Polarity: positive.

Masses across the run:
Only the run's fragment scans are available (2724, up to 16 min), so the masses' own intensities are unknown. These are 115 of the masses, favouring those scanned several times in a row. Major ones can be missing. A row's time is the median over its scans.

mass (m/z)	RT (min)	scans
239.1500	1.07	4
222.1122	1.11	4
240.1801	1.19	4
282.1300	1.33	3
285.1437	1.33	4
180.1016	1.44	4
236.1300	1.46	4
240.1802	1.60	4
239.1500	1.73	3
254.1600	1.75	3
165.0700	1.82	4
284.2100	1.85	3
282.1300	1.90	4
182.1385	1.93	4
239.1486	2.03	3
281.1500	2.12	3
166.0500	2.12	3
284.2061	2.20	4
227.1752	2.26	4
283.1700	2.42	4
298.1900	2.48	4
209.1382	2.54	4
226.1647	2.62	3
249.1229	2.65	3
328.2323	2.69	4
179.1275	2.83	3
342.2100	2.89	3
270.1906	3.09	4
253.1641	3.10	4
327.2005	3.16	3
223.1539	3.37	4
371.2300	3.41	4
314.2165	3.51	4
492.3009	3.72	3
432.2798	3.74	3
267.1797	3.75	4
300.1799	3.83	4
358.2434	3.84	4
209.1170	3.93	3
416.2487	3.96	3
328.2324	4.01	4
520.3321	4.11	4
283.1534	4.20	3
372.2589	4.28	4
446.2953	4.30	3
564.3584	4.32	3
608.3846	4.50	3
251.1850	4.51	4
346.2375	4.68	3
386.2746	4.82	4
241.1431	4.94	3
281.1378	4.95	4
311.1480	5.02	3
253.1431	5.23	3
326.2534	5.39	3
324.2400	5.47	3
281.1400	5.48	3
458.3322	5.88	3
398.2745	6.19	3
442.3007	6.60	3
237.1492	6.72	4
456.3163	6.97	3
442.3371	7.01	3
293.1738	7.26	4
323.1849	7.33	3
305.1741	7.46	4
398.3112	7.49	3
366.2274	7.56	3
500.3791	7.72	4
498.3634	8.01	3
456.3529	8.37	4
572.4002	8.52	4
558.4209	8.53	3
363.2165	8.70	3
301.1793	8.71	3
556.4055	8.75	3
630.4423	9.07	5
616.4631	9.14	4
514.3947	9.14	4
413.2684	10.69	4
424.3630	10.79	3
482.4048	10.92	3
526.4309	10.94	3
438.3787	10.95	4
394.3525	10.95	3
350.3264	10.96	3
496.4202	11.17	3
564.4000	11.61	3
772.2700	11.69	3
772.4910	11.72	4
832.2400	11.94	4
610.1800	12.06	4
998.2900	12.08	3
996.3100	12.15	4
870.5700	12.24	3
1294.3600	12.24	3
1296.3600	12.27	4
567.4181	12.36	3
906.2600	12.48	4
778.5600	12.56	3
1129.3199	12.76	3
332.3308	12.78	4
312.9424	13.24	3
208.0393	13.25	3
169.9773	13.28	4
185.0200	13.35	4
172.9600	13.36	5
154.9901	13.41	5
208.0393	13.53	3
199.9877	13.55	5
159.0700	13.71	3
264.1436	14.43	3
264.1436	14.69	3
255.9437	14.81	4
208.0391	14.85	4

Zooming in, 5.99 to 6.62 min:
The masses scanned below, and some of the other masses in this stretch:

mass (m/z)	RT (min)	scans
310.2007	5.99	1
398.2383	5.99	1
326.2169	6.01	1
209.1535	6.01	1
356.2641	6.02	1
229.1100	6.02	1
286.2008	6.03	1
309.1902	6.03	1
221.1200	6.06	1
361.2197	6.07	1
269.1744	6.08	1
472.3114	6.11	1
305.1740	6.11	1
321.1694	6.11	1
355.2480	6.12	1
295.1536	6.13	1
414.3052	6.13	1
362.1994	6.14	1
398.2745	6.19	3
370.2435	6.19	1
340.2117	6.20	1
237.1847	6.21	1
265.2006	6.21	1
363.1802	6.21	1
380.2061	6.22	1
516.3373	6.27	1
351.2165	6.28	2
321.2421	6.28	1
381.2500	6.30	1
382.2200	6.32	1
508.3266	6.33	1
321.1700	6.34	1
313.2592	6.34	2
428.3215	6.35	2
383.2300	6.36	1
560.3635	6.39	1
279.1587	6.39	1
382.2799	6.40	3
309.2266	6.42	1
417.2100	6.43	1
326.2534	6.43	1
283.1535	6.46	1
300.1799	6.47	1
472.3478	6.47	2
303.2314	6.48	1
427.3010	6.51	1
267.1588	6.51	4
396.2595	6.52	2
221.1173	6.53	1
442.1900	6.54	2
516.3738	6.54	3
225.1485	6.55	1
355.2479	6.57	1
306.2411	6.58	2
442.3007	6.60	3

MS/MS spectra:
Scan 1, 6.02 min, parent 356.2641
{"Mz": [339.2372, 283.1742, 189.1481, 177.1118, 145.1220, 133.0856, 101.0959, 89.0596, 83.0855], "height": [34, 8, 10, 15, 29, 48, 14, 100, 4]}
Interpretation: [M+NH4]+ of C16H34O7, probably CCCCOCCOCCOCCOCCOCCOCCO. (p = 0.70).
Peaks: 339.2372 = C16H35O7+; 283.1742 = C12H27O7+ (*OCCOCCOCCOCCOCCOCCO); 189.1481 = C10H21O3+ (*CCOCCOCCOCCCC); 177.1118 = C8H17O4+ (*CCOCCOCCOCCO); 145.1220 = C8H17O2+ (*CCOCCOCCCC); 101.0959 = C6H13O+ (*CCOCCCC); 89.0596 = C4H9O2+ (*CCOCCO); 83.0855 = C6H11+
Candidates for C16H34O7 [M+NH4]+, with the chance of each: CCCCOCCOCCOCCOCCOCCOCCO: 0.70; CC(C)COCCOCCOCCOCCOCCOCCO: 0.03; other: 0.27

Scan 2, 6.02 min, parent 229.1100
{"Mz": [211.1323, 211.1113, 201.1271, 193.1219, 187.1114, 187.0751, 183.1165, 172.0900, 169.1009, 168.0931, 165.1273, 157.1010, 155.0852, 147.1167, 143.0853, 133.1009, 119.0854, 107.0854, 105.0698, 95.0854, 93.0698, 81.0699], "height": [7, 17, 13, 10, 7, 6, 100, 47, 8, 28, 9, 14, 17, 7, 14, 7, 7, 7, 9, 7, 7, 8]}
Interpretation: Fragments with one fitting formula: 169.1009 C13H13+, 165.1273 C11H17O+, 157.1010 C12H13+, 155.0852 C12H11+, 119.0854 C9H11+, 107.0854 C8H11+, 105.0698 C8H9+, 95.0854 C7H11+, 93.0698 C7H9+, 81.0699 C6H9+. No confident formula. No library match.

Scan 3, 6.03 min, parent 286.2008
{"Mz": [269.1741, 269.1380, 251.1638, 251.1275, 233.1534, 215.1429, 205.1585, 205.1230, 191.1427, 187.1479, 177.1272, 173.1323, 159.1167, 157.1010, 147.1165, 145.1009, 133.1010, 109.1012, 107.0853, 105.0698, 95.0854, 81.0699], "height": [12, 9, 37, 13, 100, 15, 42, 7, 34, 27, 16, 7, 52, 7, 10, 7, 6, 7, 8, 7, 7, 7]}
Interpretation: Ion C15H28NO4+, likely [M+NH4]+ of C15H24O4; structure open. (p = 0.99).
Peaks: 269.1741 = C15H25O4+; 251.1638 = C15H23O3+; 233.1534 = C15H21O2+; 215.1429 = C15H19O+; 205.1585 = C14H21O+; 191.1427 = C13H19O+; 187.1479 = C14H19+; 177.1272 = C12H17O+; 173.1323 = C13H17+; 157.1010 = C12H13+; 109.1012 = C8H13+; 107.0853 = C8H11+; 105.0698 = C8H9+; 95.0854 = C7H11+; 81.0699 = C6H9+

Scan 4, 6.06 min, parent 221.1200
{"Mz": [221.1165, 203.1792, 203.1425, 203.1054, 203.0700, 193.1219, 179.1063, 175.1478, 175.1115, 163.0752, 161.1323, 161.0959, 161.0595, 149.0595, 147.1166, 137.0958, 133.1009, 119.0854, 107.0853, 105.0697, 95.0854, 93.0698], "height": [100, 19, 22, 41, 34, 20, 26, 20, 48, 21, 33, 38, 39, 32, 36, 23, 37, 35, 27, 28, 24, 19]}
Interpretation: Composition C13H17O3+; not identified further. (p = 0.92).
Peaks: 221.1165 = C13H17O3+ precursor; 203.1054 = C13H15O2+; 193.1219 = C12H17O2+; 179.1063 = C11H15O2+; 175.1115 = C12H15O+; 163.0752 = C10H11O2+; 161.0959 = C11H13O+; 161.0595 = C10H9O2+; 149.0595 = C9H9O2+; 137.0958 = C9H13O+; 119.0854 = C9H11+; 107.0853 = C8H11+; 105.0697 = C8H9+; 95.0854 = C7H11+; 93.0698 = C7H9+

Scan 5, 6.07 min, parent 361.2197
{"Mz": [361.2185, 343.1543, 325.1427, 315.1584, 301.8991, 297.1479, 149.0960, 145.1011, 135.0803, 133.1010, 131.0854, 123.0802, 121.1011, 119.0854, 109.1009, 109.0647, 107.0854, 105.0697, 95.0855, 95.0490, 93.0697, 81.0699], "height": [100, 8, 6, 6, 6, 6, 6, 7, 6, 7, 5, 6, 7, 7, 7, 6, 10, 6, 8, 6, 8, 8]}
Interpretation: Elutes with scan 1, and the two masses fit one molecule, C16H34O7, as [M+NH4]+ there and [M+Na]+ here. So this ion is probably C16H34NaO7+.
Peaks: 361.2185 = C16H34NaO7+ precursor; 149.0960 = C10H13O+; 135.0803 = C9H11O+; 131.0854 = C10H11+; 123.0802 = C8H11O+; 119.0854 = C9H11+; 109.1009 = C8H13+; 109.0647 = C7H9O+; 107.0854 = C8H11+; 105.0697 = C8H9+; 95.0855 = C7H11+; 95.0490 = C6H7O+; 93.0697 = C7H9+; 81.0699 = C6H9+

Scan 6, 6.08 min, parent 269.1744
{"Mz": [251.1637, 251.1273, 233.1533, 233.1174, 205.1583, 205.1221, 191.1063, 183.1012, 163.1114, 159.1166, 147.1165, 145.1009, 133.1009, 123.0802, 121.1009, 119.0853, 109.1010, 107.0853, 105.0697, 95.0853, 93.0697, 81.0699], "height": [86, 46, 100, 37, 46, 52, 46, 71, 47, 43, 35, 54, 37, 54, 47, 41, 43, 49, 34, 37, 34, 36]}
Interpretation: Elutes with scan 3, and together they fit one molecule, C15H24O4, as [M+NH4]+ there and [M+H]+ here. So this ion is probably C15H25O4+.
Peaks: 251.1637 = C15H23O3+; 233.1533 = C15H21O2+; 205.1583 = C14H21O+; 205.1221 = C13H17O2+; 191.1063 = C12H15O2+; 183.1012 = C10H15O3+; 163.1114 = C11H15O+; 123.0802 = C8H11O+; 119.0853 = C9H11+; 109.1010 = C8H13+; 107.0853 = C8H11+; 105.0697 = C8H9+; 95.0853 = C7H11+; 93.0697 = C7H9+; 81.0699 = C6H9+
Candidates for C15H24O4 [M+H]+, with the chance of each: Deoxydihydro-artemisinin, CC1CCC2C(C)C(O)OC3OC4(C)CCC1C32O4: 0.07; CC1CCC2C(C)COC3OC4(C)CCC1C32OO4: 0.03; other: 0.90

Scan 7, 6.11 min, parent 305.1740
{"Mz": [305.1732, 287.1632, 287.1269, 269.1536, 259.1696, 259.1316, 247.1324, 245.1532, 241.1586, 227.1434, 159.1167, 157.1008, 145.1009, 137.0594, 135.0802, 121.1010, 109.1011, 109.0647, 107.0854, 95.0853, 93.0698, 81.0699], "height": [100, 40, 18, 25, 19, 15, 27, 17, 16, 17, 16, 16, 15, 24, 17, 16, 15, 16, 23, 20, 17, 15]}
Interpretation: Composition C18H25O4+; not identified further. (p = 0.98).
Peaks: 305.1732 = C18H25O4+ precursor; 287.1632 = C18H23O3+; 269.1536 = C18H21O2+; 259.1696 = C17H23O2+; 259.1316 = C16H19O3+; 247.1324 = C15H19O3+; 245.1532 = C16H21O2+; 241.1586 = C17H21O+; 227.1434 = C16H19O+; 157.1008 = C12H13+; 137.0594 = C8H9O2+; 135.0802 = C9H11O+; 109.1011 = C8H13+; 109.0647 = C7H9O+; 107.0854 = C8H11+; 95.0853 = C7H11+; 93.0698 = C7H9+; 81.0699 = C6H9+

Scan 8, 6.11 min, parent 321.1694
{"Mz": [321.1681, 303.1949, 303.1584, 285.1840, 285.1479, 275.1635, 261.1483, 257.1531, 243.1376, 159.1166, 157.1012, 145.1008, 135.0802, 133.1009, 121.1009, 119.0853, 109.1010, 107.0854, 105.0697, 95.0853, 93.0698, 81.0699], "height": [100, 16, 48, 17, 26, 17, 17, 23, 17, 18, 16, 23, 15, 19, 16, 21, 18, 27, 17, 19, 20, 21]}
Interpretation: Composition C18H25O5+; not identified further. (p = 0.99).
Peaks: 321.1681 = C18H25O5+ precursor; 303.1584 = C18H23O4+; 285.1479 = C18H21O3+; 275.1635 = C17H23O3+; 261.1483 = C16H21O3+; 257.1531 = C17H21O2+; 243.1376 = C16H19O2+; 157.1012 = C12H13+; 135.0802 = C9H11O+; 119.0853 = C9H11+; 109.1010 = C8H13+; 107.0854 = C8H11+; 105.0697 = C8H9+; 95.0853 = C7H11+; 93.0698 = C7H9+; 81.0699 = C6H9+

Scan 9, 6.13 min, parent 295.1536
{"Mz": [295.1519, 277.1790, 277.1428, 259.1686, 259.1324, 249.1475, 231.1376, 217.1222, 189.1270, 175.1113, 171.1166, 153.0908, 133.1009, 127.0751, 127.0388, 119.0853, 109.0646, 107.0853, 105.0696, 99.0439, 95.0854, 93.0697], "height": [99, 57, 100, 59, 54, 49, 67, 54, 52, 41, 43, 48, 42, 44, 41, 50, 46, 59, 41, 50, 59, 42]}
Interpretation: Ion C16H23O5+, likely [M+H]+ of C16H22O5; structure open. (p = 0.81).
Peaks: 295.1519 = C16H23O5+ precursor; 277.1428 = C16H21O4+; 259.1324 = C16H19O3+; 249.1475 = C15H21O3+; 231.1376 = C15H19O2+; 217.1222 = C14H17O2+; 189.1270 = C13H17O+; 175.1113 = C12H15O+; 171.1166 = C13H15+; 153.0908 = C9H13O2+; 127.0751 = C7H11O2+; 127.0388 = C6H7O3+; 119.0853 = C9H11+; 109.0646 = C7H9O+; 107.0853 = C8H11+; 105.0696 = C8H9+; 99.0439 = C5H7O2+; 95.0854 = C7H11+; 93.0697 = C7H9+
Candidates for C16H22O5 [M+H]+, with the chance of each: CC1=C(C=O)OC2OC3(C)CCC4C(C)CCC1C24OO3: 0.12; CC=C1C(=O)OC2OC3(C)CCC4C(C)CCC1C24OO3: 0.03; other: 0.85

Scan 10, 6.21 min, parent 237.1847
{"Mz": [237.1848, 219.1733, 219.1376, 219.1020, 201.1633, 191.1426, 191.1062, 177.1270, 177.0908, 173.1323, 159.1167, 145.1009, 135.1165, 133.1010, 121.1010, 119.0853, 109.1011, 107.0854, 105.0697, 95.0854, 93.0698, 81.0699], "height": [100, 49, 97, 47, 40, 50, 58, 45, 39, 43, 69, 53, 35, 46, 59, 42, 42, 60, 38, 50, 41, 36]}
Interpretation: Ion C15H25O2+, likely [M+H]+ of C15H24O2; structure open. (p = 0.82).
Peaks: 237.1848 = C15H25O2+ precursor; 219.1733 = C15H23O+; 201.1633 = C15H21+; 191.1426 = C13H19O+; 177.1270 = C12H17O+; 173.1323 = C13H17+; 135.1165 = C10H15+; 119.0853 = C9H11+; 109.1011 = C8H13+; 107.0854 = C8H11+; 105.0697 = C8H9+; 95.0854 = C7H11+; 93.0698 = C7H9+; 81.0699 = C6H9+

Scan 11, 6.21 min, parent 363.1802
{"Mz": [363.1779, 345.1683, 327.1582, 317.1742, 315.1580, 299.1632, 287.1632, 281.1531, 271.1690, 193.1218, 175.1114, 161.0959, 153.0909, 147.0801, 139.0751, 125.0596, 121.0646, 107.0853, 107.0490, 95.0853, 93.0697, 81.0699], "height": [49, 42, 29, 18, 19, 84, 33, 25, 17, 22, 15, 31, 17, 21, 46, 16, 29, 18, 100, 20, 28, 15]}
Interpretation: Composition C20H27O6+; not identified further. (p = 1.00).
Peaks: 363.1779 = C20H27O6+ precursor; 345.1683 = C20H25O5+; 327.1582 = C20H23O4+; 317.1742 = C19H25O4+; 315.1580 = C19H23O4+; 299.1632 = C19H23O3+; 287.1632 = C18H23O3+; 281.1531 = C19H21O2+; 271.1690 = C18H23O2+; 193.1218 = C12H17O2+; 175.1114 = C12H15O+; 161.0959 = C11H13O+; 153.0909 = C9H13O2+; 147.0801 = C10H11O+; 139.0751 = C8H11O2+; 125.0596 = C7H9O2+; 121.0646 = C8H9O+; 107.0853 = C8H11+; 107.0490 = C7H7O+; 95.0853 = C7H11+; 93.0697 = C7H9+; 81.0699 = C6H9+

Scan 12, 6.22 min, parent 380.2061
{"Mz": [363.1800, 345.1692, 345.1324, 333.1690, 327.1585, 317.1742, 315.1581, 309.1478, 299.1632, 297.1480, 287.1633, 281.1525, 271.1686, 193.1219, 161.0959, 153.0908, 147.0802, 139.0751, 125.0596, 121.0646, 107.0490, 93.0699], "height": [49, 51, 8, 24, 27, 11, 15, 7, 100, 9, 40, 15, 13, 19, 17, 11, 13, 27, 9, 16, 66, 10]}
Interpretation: Ion C20H30NO6+, likely [M+NH4]+ of C20H26O6; structure open. (p = 0.99).
Peaks: 363.1800 = C20H27O6+; 345.1692 = C20H25O5+; 333.1690 = C19H25O5+; 327.1585 = C20H23O4+; 317.1742 = C19H25O4+; 315.1581 = C19H23O4+; 309.1478 = C20H21O3+; 299.1632 = C19H23O3+; 297.1480 = C19H21O3+; 287.1633 = C18H23O3+; 281.1525 = C19H21O2+; 271.1686 = C18H23O2+; 193.1219 = C12H17O2+; 161.0959 = C11H13O+; 153.0908 = C9H13O2+; 147.0802 = C10H11O+; 139.0751 = C8H11O2+; 125.0596 = C7H9O2+; 121.0646 = C8H9O+; 107.0490 = C7H7O+; 93.0699 = C7H9+

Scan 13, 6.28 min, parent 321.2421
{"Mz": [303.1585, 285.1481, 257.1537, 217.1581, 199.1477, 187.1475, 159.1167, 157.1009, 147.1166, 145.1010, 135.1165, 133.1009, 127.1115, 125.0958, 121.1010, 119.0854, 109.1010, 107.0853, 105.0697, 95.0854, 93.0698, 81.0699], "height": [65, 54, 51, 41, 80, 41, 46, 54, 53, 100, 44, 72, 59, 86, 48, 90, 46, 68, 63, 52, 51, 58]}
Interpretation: Composition C20H33O3+; not identified further. (p = 1.00).
Peaks: 217.1581 = C15H21O+; 187.1475 = C14H19+; 157.1009 = C12H13+; 135.1165 = C10H15+; 127.1115 = C8H15O+; 125.0958 = C8H13O+; 119.0854 = C9H11+; 109.1010 = C8H13+; 107.0853 = C8H11+; 105.0697 = C8H9+; 95.0854 = C7H11+; 93.0698 = C7H9+; 81.0699 = C6H9+

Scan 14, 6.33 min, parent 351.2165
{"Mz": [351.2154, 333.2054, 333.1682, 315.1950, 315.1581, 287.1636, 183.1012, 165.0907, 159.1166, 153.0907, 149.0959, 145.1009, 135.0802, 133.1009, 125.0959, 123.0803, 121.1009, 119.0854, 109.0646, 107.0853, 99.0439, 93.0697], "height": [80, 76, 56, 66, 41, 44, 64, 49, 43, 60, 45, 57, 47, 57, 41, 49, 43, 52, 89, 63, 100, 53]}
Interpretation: Composition C20H31O5+; not identified further. (p = 1.00).
Peaks: 351.2154 = C20H31O5+ precursor; 333.2054 = C20H29O4+; 315.1950 = C20H27O3+; 287.1636 = C18H23O3+; 183.1012 = C10H15O3+; 165.0907 = C10H13O2+; 153.0907 = C9H13O2+; 149.0959 = C10H13O+; 135.0802 = C9H11O+; 125.0959 = C8H13O+; 123.0803 = C8H11O+; 119.0854 = C9H11+; 109.0646 = C7H9O+; 107.0853 = C8H11+; 99.0439 = C5H7O2+; 93.0697 = C7H9+

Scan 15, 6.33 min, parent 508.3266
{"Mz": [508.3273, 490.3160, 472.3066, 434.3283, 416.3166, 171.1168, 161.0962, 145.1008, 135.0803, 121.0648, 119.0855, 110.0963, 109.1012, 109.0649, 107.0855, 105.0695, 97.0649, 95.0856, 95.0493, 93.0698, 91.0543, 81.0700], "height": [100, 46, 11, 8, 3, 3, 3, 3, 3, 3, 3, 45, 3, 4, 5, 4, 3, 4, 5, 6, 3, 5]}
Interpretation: Composition C28H46NO7+; not identified further. (p = 1.00).
Peaks: 508.3273 = C28H46NO7+ precursor; 490.3160 = C28H44NO6+; 472.3066 = C28H42NO5+; 416.3166 = C26H42NO3+; 171.1168 = C13H15+; 161.0962 = C11H13O+; 135.0803 = C9H11O+; 121.0648 = C8H9O+; 119.0855 = C9H11+; 110.0963 = C7H12N+; 109.1012 = C8H13+; 109.0649 = C7H9O+; 107.0855 = C8H11+; 105.0695 = C8H9+; 97.0649 = C6H9O+; 95.0856 = C7H11+; 95.0493 = C6H7O+; 93.0698 = C7H9+; 91.0543 = C7H7+; 81.0700 = C6H9+

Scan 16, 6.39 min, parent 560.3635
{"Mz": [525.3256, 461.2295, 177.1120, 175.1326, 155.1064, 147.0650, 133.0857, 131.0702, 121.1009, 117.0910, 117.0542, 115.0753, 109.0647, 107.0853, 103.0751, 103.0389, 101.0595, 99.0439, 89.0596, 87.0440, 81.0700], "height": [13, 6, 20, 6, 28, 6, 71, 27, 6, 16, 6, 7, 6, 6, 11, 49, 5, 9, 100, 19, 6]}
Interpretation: Ion C25H54NO12+, likely [M+NH4]+ of C25H50O12; structure open. (p = 0.84).
Peaks: 525.3256 = C25H49O11+; 177.1120 = C8H17O4+; 175.1326 = C9H19O3+; 155.1064 = C9H15O2+; 147.0650 = C6H11O4+; 131.0702 = C6H11O3+; 117.0910 = C6H13O2+; 117.0542 = C5H9O3+; 115.0753 = C6H11O2+; 109.0647 = C7H9O+; 107.0853 = C8H11+; 103.0751 = C5H11O2+; 103.0389 = C4H7O3+; 101.0595 = C5H9O2+; 99.0439 = C5H7O2+; 89.0596 = C4H9O2+; 87.0440 = C4H7O2+; 81.0700 = C6H9+

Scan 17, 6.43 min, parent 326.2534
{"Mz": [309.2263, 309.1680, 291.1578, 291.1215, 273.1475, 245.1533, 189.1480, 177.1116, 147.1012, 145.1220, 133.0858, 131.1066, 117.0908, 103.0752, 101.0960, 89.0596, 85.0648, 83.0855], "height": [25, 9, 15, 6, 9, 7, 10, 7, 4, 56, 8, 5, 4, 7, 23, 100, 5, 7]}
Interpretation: Ion C15H36NO6+, likely [M+NH4]+ of C15H32O6; structure open. (p = 0.96).
Peaks: 309.2263 = C15H33O6+; 177.1116 = C8H17O4+; 147.1012 = C7H15O3+; 145.1220 = C8H17O2+; 131.1066 = C7H15O2+; 117.0908 = C6H13O2+; 103.0752 = C5H11O2+; 101.0960 = C6H13O+; 89.0596 = C4H9O2+; 85.0648 = C5H9O+; 83.0855 = C6H11+
Candidates for C15H32O6 [M+NH4]+, with the chance of each: CCCCOCCOCCOCCOCCOCCCO (in silico): 0.09; CCCCOCCOCCOCCOCCOCC(C)O (in silico): 0.03; other: 0.88

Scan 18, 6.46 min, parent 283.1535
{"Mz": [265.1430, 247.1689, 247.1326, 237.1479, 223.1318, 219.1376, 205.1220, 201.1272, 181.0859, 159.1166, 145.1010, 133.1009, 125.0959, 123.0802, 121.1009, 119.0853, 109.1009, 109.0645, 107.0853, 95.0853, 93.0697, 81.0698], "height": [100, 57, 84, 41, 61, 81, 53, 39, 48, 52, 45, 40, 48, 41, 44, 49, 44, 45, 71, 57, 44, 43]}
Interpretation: Composition C15H23O5+; not identified further. (p = 1.00).
Peaks: 265.1430 = C15H21O4+; 247.1326 = C15H19O3+; 237.1479 = C14H21O3+; 223.1318 = C13H19O3+; 219.1376 = C14H19O2+; 205.1220 = C13H17O2+; 201.1272 = C14H17O+; 181.0859 = C10H13O3+; 125.0959 = C8H13O+; 123.0802 = C8H11O+; 119.0853 = C9H11+; 109.1009 = C8H13+; 109.0645 = C7H9O+; 107.0853 = C8H11+; 95.0853 = C7H11+; 93.0697 = C7H9+; 81.0698 = C6H9+

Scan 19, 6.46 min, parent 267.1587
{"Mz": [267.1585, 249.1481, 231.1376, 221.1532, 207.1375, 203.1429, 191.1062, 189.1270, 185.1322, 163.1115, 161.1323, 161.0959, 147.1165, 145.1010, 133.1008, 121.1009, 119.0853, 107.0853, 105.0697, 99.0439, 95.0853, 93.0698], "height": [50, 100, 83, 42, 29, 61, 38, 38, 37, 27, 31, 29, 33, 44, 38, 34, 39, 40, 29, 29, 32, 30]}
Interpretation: Composition C15H23O4+; not identified further. (p = 1.00).
Peaks: 267.1585 = C15H23O4+ precursor; 249.1481 = C15H21O3+; 231.1376 = C15H19O2+; 221.1532 = C14H21O2+; 207.1375 = C13H19O2+; 203.1429 = C14H19O+; 191.1062 = C12H15O2+; 189.1270 = C13H17O+; 185.1322 = C14H17+; 163.1115 = C11H15O+; 161.1323 = C12H17+; 161.0959 = C11H13O+; 119.0853 = C9H11+; 107.0853 = C8H11+; 105.0697 = C8H9+; 99.0439 = C5H7O2+; 95.0853 = C7H11+; 93.0698 = C7H9+

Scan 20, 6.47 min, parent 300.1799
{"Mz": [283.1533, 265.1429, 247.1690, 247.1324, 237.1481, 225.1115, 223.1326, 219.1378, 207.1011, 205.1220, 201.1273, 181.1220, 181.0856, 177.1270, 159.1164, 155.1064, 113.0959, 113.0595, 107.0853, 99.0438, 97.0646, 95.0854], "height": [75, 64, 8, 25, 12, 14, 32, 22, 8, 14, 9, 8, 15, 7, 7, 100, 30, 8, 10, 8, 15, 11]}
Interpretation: Ion C15H26NO5+, likely [M+NH4]+ of C15H22O5; structure open. (p = 0.98).
Peaks: 283.1533 = C15H23O5+; 265.1429 = C15H21O4+; 247.1324 = C15H19O3+; 237.1481 = C14H21O3+; 225.1115 = C12H17O4+; 223.1326 = C13H19O3+; 219.1378 = C14H19O2+; 207.1011 = C12H15O3+; 205.1220 = C13H17O2+; 201.1273 = C14H17O+; 181.1220 = C11H17O2+; 181.0856 = C10H13O3+; 177.1270 = C12H17O+; 155.1064 = C9H15O2+; 113.0959 = C7H13O+; 113.0595 = C6H9O2+; 107.0853 = C8H11+; 99.0438 = C5H7O2+; 97.0646 = C6H9O+; 95.0854 = C7H11+

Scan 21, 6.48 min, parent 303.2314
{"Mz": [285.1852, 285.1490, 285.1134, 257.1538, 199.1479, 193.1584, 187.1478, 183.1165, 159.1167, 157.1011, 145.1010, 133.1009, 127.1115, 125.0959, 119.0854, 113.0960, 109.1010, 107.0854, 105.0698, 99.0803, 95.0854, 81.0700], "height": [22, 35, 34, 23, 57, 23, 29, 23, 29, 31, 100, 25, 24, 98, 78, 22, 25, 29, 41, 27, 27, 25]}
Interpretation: Composition C20H31O2+; not identified further. (p = 1.00).
Peaks: 199.1479 = C15H19+; 193.1584 = C13H21O+; 187.1478 = C14H19+; 157.1011 = C12H13+; 127.1115 = C8H15O+; 125.0959 = C8H13O+; 119.0854 = C9H11+; 113.0960 = C7H13O+; 109.1010 = C8H13+; 107.0854 = C8H11+; 105.0698 = C8H9+; 99.0803 = C6H11O+; 95.0854 = C7H11+; 81.0700 = C6H9+

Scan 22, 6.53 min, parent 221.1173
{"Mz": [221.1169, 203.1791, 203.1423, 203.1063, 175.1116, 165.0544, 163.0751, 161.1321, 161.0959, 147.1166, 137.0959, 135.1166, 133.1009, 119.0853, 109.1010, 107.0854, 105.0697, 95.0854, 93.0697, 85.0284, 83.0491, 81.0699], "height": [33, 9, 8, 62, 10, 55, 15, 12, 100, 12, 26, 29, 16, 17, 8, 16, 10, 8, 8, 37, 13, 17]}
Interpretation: Composition C13H17O3+; not identified further. (p = 1.00).
Peaks: 221.1169 = C13H17O3+ precursor; 203.1063 = C13H15O2+; 175.1116 = C12H15O+; 165.0544 = C9H9O3+; 163.0751 = C10H11O2+; 161.0959 = C11H13O+; 137.0959 = C9H13O+; 135.1166 = C10H15+; 119.0853 = C9H11+; 109.1010 = C8H13+; 107.0854 = C8H11+; 105.0697 = C8H9+; 95.0854 = C7H11+; 93.0697 = C7H9+; 85.0284 = C4H5O2+; 83.0491 = C5H7O+; 81.0699 = C6H9+

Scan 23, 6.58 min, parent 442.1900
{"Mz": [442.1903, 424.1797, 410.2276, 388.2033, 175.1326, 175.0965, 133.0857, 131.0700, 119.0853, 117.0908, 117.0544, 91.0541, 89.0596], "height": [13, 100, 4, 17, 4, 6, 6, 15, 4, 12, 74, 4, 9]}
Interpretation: Mass differences fit H2O to 424.1797. Formula candidates: C17H32NO12+, score 0.67. Top candidate: [M+H]+ of C17H31NO12. Under C17H32NO12+: assigned ions: 424.1797 C17H30NO11+, 175.1326 C9H19O3+, 175.0965 C8H15O4+, 131.0700 C6H11O3+, 119.0853 C9H11+, 117.0908 C6H13O2+, 117.0544 C5H9O3+, 91.0541 C7H7+, 89.0596 C4H9O2+. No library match.

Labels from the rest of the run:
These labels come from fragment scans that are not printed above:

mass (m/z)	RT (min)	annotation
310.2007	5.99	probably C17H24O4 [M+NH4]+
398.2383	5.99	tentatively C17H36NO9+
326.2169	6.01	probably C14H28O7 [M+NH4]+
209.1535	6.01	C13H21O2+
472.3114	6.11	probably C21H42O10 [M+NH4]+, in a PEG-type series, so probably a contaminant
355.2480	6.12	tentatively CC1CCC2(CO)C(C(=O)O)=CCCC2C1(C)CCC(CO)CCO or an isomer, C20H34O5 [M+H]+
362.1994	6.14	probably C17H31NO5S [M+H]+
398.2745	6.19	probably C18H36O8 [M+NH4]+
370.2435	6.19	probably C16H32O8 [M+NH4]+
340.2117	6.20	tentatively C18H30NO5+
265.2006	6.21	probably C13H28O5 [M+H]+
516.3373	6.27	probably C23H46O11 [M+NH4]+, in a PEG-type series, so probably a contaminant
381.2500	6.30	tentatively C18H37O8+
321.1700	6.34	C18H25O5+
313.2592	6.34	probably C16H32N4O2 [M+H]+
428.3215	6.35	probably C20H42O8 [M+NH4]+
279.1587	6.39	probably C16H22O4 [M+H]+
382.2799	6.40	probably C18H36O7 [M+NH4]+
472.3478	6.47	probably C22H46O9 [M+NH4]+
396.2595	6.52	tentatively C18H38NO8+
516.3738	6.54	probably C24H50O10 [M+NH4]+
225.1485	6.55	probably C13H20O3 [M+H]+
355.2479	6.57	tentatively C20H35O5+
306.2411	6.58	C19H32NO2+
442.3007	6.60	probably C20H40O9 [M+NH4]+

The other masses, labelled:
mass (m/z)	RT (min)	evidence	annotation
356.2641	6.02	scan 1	likely CCCCOCCOCCOCCOCCOCCOCCO, C16H34O7 [M+NH4]+, usually a lab contaminant
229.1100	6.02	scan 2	unknown
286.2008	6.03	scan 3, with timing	probably [M+NH4]+ of the molecule that gives 269.1744 (C15H24O4)
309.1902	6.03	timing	probably [M+H]+ of the molecule that gives 326.2169 (C14H28O7)
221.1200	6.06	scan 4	C13H17O3+
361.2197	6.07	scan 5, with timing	probably [M+Na]+ of the molecule that gives 356.2641 (likely CCCCOCCOCCOCCOCCOCCOCCO), usually a lab contaminant
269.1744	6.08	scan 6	probably C15H24O4 [M+H]+
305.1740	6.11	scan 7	C18H25O4+
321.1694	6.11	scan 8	C18H25O5+
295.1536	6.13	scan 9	probably C16H22O5 [M+H]+
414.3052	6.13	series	probably a PEG-type polymer or detergent, in a series 44.026 Da apart in neutral mass
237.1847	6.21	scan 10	probably C15H24O2 [M+H]+
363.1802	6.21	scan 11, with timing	probably [M+H]+ of the molecule that gives 380.2061 (C20H26O6)
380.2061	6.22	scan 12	probably C20H26O6 [M+NH4]+
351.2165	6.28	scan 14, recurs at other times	C20H31O5+ (perhaps background, or a peak's tail)
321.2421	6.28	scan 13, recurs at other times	C20H33O3+ (perhaps background, or a peak's tail)
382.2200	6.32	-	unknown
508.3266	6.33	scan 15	C28H46NO7+
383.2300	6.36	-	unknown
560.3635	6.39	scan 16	probably C25H50O12 [M+NH4]+, in a PEG-type series, so probably a contaminant
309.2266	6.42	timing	probably [M+H]+ of the molecule that gives 326.2534 (C15H32O6)
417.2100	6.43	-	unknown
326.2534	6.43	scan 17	probably C15H32O6 [M+NH4]+
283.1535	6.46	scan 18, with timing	probably [M+H]+ of the molecule that gives 300.1799 (C15H22O5)
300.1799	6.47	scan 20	probably C15H22O5 [M+NH4]+
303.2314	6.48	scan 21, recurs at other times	C20H31O2+ (perhaps background, or a peak's tail)
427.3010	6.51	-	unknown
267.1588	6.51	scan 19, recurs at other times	C15H23O4+ (perhaps background, or a peak's tail)
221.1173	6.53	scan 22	C13H17O3+
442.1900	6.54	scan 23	unknown

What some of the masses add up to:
- At 6.01 min, 2 masses probably come from one molecule, C14H28O7: 326.2169 [M+NH4]+ and 309.1902 [M+H]+.
- At 6.02 min, 2 masses probably come from one molecule, likely CCCCOCCOCCOCCOCCOCCOCCO (C16H34O7), usually a lab contaminant: 356.2641 [M+NH4]+ and 361.2197 [M+Na]+.
- At 6.08 min, 2 masses probably come from one molecule, C15H24O4: 269.1744 [M+H]+ and 286.2008 [M+NH4]+.
- At 6.22 min, 2 masses probably come from one molecule, C20H26O6: 380.2061 [M+NH4]+ and 363.1802 [M+H]+.
- At 6.43 min, 2 masses probably come from one molecule, C15H32O6: 326.2534 [M+NH4]+ and 309.2266 [M+H]+.
- At 6.47 min, 2 masses probably come from one molecule, C15H22O5: 300.1799 [M+NH4]+ and 283.1535 [M+H]+.